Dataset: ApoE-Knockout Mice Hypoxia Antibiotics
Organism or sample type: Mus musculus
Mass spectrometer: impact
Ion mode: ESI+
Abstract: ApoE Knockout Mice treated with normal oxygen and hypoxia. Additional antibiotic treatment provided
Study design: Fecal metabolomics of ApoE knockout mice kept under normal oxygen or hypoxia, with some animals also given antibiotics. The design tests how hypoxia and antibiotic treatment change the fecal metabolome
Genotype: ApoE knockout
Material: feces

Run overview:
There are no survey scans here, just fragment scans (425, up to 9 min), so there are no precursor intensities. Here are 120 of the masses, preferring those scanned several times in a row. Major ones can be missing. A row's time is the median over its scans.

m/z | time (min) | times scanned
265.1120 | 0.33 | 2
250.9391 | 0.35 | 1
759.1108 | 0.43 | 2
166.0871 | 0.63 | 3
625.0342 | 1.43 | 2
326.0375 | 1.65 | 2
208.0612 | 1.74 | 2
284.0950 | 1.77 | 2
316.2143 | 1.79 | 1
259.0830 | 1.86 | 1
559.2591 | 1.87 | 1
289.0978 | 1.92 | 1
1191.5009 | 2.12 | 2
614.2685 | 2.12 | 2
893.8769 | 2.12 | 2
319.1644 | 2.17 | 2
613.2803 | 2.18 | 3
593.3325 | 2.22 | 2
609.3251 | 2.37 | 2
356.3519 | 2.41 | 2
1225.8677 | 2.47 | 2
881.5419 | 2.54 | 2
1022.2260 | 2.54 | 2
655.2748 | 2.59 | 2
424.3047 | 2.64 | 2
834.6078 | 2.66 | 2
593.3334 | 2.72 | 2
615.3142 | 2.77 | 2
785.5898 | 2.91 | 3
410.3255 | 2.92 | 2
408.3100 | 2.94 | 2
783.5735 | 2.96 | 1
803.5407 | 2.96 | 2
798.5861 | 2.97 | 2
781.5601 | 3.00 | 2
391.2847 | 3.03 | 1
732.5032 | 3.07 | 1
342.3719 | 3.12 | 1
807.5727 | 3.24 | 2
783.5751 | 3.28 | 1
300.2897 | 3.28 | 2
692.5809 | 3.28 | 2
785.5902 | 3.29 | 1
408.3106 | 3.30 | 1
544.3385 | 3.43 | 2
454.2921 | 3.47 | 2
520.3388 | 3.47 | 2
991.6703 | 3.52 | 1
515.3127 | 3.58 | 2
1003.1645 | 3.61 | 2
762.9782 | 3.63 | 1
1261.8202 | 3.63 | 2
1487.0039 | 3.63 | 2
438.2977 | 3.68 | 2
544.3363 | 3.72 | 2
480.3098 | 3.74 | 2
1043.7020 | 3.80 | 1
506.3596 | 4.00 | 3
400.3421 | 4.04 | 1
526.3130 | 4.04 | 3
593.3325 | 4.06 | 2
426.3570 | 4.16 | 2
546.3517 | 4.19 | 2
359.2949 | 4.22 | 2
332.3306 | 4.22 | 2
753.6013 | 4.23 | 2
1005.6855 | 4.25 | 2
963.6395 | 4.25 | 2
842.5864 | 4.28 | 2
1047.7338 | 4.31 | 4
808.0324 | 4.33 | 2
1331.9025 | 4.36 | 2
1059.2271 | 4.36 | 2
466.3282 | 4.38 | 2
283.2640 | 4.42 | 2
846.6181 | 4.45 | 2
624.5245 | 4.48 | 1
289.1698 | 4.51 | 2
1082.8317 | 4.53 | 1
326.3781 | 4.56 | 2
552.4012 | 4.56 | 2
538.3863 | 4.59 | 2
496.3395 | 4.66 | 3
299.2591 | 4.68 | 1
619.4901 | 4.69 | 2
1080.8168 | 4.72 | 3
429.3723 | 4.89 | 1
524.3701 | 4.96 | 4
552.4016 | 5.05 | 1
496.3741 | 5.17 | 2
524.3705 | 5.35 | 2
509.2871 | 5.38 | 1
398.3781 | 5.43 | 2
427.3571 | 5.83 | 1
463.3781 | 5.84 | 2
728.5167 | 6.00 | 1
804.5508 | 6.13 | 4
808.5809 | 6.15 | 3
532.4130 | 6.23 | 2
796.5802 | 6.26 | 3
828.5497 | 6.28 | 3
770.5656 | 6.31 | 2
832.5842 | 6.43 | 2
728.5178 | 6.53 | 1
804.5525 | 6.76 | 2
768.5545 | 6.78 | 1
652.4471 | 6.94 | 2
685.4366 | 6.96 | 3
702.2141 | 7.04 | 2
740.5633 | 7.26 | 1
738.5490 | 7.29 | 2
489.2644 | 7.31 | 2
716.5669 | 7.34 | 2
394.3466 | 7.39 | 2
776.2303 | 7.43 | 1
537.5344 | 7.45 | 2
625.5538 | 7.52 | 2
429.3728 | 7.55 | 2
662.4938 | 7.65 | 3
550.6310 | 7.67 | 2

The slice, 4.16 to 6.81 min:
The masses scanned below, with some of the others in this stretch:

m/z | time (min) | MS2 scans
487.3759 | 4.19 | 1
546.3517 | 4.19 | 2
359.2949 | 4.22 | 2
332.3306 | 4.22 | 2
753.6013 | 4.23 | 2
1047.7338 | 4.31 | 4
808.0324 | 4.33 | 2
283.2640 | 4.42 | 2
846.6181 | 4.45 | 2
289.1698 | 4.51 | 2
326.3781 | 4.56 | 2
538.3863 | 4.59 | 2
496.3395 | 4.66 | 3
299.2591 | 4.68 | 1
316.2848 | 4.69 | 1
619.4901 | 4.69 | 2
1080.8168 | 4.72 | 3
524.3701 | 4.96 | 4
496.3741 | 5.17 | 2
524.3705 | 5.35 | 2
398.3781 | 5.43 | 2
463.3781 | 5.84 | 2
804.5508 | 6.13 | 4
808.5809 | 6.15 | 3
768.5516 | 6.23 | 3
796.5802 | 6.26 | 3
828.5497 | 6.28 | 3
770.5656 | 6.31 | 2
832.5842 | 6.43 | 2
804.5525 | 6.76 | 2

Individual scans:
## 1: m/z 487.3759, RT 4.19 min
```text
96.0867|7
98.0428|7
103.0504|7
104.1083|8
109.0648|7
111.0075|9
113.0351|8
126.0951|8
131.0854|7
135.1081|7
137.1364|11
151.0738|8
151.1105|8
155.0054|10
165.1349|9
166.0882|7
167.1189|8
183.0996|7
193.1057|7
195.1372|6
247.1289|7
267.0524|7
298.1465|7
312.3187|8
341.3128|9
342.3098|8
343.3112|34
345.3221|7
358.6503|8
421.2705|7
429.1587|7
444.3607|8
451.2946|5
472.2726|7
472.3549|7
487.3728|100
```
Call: Small ions: 131.0854 C10H11+, 111.0075 C5H3O3+, 109.0648 C7H9O+, 103.0504 C3H7N2O2+.

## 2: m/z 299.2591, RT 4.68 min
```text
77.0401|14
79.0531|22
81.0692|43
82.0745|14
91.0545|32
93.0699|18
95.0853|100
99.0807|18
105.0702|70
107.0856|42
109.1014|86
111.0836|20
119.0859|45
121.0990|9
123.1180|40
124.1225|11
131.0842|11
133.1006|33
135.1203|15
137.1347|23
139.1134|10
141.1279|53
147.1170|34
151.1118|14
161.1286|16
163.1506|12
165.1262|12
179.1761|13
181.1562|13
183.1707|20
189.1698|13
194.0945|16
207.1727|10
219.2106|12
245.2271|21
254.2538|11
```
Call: [M+H]+ of C18H34O3; best candidate, uncertain: 10-Oxooctadecanoic acid, CCCCCCCCC(=O)CCCCCCCCC(=O)O. Class: Fatty Acyls.
Peaks:
81.0692: C6H9+
91.0545: C7H7+
93.0699: C7H9+
95.0853: C7H11+
99.0807: C6H11O+
105.0702: C8H9+
107.0856: C8H11+
109.1014: C8H13+ (C10H22O3 lost)
119.0859: C9H11+
133.1006: C10H13+
141.1279: C9H17O+ (C9H18O2 lost)
147.1170: C11H15+
151.1118: C10H15O+
219.2106: C16H27+
245.2271: C18H29+ (3 H2O lost)
Candidates for C18H34O3 [M+H]+, with the chance of each:
10-Oxooctadecanoic acid, CCCCCCCCC(=O)CCCCCCCCC(=O)O, p=60%
other, p=40%

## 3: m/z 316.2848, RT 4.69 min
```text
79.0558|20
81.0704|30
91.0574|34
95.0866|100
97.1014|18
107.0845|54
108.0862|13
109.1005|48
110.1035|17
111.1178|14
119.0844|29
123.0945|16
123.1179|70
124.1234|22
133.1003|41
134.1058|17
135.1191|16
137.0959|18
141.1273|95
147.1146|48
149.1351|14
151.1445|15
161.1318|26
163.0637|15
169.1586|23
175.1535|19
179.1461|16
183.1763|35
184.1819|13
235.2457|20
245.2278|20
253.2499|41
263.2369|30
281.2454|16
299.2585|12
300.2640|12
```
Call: Appears at about the same time as scan 2, and together they fit one molecule, C18H34O3, as [M+H]+ there and [M+NH4]+ here. So this ion is probably C18H38NO3+.

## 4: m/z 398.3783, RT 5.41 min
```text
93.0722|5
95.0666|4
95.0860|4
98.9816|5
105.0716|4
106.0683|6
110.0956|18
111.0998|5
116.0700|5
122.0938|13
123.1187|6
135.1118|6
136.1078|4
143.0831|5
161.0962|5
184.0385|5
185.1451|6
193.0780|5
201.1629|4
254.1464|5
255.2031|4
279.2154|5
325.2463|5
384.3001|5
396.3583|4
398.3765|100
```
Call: Tentative composition C28H48N+. This scan alone may not settle the call.

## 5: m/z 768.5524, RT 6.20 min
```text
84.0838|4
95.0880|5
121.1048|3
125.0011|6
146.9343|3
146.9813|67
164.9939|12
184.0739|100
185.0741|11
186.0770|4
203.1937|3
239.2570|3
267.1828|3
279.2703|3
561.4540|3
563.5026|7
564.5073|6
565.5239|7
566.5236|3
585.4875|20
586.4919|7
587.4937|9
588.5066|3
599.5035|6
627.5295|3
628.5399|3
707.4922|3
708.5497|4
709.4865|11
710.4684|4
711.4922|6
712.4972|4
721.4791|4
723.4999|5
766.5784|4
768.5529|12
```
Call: Tentative composition C43H79NO8P+.
Peaks:
164.9939: C4H6O5P+
184.0739: C5H15NO4P+
563.5026: C36H67O4+
585.4875: C38H65O4+ (C5H14NO4P lost)
599.5035: C39H67O4+ (C4H12NO4P lost)
768.5529: C43H79NO8P+ (precursor)

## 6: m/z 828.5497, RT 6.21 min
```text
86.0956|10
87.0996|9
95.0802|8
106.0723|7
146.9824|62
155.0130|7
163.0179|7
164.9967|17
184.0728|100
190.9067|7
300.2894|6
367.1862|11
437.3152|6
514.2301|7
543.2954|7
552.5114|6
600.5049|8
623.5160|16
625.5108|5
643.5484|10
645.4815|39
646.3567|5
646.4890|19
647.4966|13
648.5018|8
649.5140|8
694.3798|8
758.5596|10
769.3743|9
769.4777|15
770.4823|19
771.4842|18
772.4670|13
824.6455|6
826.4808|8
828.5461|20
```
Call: Tentative composition C46H80NNaO8P+. Class: Glycerophospholipids.
Peaks:
86.0956: C5H12N+
146.9824: C2H5NaO4P+
300.2894: C18H38NO2+
367.1862: C14H33NaO7P+
437.3152: C24H47NaO3P+
769.4777: C43H71NaO8P+ (C3H9N lost)
770.4823: C43H72NaO8P+•
771.4842: C42H71NNaO8P+•
828.5461: C46H80NNaO8P+ (precursor)

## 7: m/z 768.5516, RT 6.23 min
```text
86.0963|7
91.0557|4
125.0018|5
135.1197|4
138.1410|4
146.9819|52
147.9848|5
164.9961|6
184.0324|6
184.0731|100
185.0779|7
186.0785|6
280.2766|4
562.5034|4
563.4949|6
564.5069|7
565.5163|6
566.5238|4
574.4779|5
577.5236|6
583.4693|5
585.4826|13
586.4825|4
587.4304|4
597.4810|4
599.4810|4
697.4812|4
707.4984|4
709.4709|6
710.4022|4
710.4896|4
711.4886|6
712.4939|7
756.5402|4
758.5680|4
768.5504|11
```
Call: Tentative composition C43H79NO8P+.
Peaks:
86.0963: C5H12N+
184.0731: C5H15NO4P+
565.5163: C36H69O4+
707.4984: C41H72O7P+ (C2H7NO lost)
712.4939: C39H71NO8P+ (C4H8 lost)
768.5504: C43H79NO8P+ (precursor)

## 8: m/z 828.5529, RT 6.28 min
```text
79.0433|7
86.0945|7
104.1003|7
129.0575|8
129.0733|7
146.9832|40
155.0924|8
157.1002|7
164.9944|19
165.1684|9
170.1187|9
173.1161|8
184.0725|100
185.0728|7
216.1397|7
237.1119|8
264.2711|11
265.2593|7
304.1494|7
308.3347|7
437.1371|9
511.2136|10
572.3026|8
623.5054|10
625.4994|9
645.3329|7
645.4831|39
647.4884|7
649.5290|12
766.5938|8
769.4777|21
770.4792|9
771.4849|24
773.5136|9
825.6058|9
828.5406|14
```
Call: Probably PC 40:9, C48H78NO8P, as [M+H]+.
Peaks:
146.9832: C4H4O4P+
164.9944: C4H6O5P+
184.0725: C5H15NO4P+
237.1119: C13H17O4+
623.5054: C41H67O4+
625.4994: C44H65O2+
645.4831: C36H70O7P+ (C12H9NO lost)
769.4777: C45H70O8P+ (C3H9N lost)
771.4849: C44H70NO8P+•
773.5136: C45H74O8P+ (C3H5N lost)

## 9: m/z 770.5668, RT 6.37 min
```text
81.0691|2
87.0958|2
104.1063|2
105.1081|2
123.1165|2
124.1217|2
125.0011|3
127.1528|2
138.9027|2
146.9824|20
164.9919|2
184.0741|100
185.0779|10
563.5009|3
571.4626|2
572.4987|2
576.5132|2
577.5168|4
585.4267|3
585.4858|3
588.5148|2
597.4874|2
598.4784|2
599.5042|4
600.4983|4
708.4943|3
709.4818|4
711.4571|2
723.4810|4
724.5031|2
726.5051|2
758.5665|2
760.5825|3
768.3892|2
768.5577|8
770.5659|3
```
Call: Likely formula C43H80NO8P ([M+H]+, ion C43H81NO8P+). Class: Glycerophospholipids.
Peaks:
184.0741: C5H15NO4P+
577.5168: C37H69O4+ (C6H12NO4P lost)
599.5042: C39H67O4+
770.5659: C43H81NO8P+ (precursor)

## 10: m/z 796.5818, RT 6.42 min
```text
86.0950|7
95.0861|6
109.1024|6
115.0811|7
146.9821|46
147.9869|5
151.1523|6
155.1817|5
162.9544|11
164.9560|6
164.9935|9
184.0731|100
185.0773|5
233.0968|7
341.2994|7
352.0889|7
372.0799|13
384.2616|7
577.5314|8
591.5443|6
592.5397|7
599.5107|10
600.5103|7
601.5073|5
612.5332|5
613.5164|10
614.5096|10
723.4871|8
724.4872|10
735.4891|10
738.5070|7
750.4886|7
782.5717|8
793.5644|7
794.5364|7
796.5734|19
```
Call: Tentative composition C45H83NO8P+.
Peaks:
95.0861: C7H11+
184.0731: C5H15NO4P+
233.0968: C17H13O+
577.5314: C34H74O4P+
600.5103: C35H71NO4P+ (C10H12O4 lost)
612.5332: C40H70NO3+ (C5H13O5P lost)
613.5164: C40H69O4+ (C5H14NO4P lost)
738.5070: C41H73NO8P+ (C4H10 lost)
782.5717: C44H81NO8P+ (CH2 lost)

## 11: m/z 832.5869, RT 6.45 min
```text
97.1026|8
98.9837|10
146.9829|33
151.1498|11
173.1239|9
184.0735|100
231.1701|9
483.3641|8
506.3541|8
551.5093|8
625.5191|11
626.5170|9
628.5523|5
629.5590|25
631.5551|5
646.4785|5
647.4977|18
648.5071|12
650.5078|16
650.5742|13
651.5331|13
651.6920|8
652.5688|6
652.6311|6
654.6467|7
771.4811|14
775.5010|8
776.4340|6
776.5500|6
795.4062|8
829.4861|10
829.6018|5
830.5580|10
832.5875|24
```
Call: Probably PC 40:7, C48H82NO8P, as [M+H]+. This scan alone may not settle the call.
Peaks:
98.9837: H4O4P+
184.0735: C5H15NO4P+
626.5170: C40H68NO4+
646.4785: C35H69NO7P+ (C13H14O lost)
650.5742: C40H76NO5+ (C8H7O3P lost)
652.5688: C43H74NO3+ (C5H9O5P lost)
832.5875: C48H83NO8P+ (precursor)

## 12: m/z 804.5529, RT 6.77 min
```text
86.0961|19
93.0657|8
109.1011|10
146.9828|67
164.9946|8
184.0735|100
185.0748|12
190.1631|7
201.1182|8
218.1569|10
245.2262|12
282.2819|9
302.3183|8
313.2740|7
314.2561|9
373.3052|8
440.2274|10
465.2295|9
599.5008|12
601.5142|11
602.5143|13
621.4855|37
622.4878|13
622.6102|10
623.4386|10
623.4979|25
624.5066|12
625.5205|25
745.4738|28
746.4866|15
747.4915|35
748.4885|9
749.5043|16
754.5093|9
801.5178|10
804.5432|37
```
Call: Likely formula C46H78NO8P ([M+H]+, ion C46H79NO8P+). Class: Glycerophospholipids. This scan alone may not settle the call.
Peaks:
86.0961: C5H12N+
109.1011: C8H13+
164.9946: C4H6O5P+
184.0735: C5H15NO4P+
245.2262: C18H29+
313.2740: C19H37O3+
599.5008: C39H67O4+
602.5143: C38H68NO4+
625.5205: C41H69O4+ (C5H10NO4P lost)
746.4866: C43H71O8P+•
748.4885: C42H71NO8P+ (C4H8 lost)

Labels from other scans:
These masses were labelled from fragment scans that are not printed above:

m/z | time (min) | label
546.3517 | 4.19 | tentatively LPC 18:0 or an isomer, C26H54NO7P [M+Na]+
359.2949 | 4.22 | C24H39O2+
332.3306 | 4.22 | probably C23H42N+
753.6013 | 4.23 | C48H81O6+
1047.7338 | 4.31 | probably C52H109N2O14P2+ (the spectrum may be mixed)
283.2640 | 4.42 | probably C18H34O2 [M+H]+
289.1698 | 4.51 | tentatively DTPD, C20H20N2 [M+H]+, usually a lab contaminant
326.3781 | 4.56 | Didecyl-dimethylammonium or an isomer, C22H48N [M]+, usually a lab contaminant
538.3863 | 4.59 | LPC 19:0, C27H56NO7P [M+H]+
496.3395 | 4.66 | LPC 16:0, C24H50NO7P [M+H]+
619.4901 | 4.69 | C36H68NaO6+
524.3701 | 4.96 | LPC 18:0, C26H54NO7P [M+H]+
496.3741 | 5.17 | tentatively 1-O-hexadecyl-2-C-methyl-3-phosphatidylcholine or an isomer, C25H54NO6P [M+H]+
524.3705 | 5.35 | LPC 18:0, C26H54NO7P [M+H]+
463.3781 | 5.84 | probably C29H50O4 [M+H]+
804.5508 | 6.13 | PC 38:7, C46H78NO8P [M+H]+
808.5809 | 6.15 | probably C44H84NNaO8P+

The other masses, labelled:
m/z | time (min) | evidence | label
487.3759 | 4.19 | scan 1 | unknown
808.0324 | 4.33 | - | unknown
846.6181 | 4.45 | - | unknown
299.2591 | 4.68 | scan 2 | tentatively 10-Oxooctadecanoic acid, C18H34O3 [M+H]+
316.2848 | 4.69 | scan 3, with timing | probably [M+NH4]+ of the molecule that gives 299.2591 (tentatively 10-Oxooctadecanoic acid)
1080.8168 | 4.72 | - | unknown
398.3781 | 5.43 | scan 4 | tentatively C28H48N+
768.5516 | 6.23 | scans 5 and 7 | tentatively C43H79NO8P+
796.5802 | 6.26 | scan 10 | tentatively C45H83NO8P+
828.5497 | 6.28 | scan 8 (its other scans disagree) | likely PC 40:9, C48H78NO8P [M+H]+
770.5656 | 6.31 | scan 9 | probably C43H80NO8P [M+H]+
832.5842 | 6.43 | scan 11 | likely PC 40:7, C48H82NO8P [M+H]+
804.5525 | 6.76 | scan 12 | probably C46H78NO8P [M+H]+

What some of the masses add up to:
- At 4.68 min, 2 masses probably come from one molecule, tentatively 10-Oxooctadecanoic acid (C18H34O3): 299.2591 [M+H]+ and 316.2848 [M+NH4]+.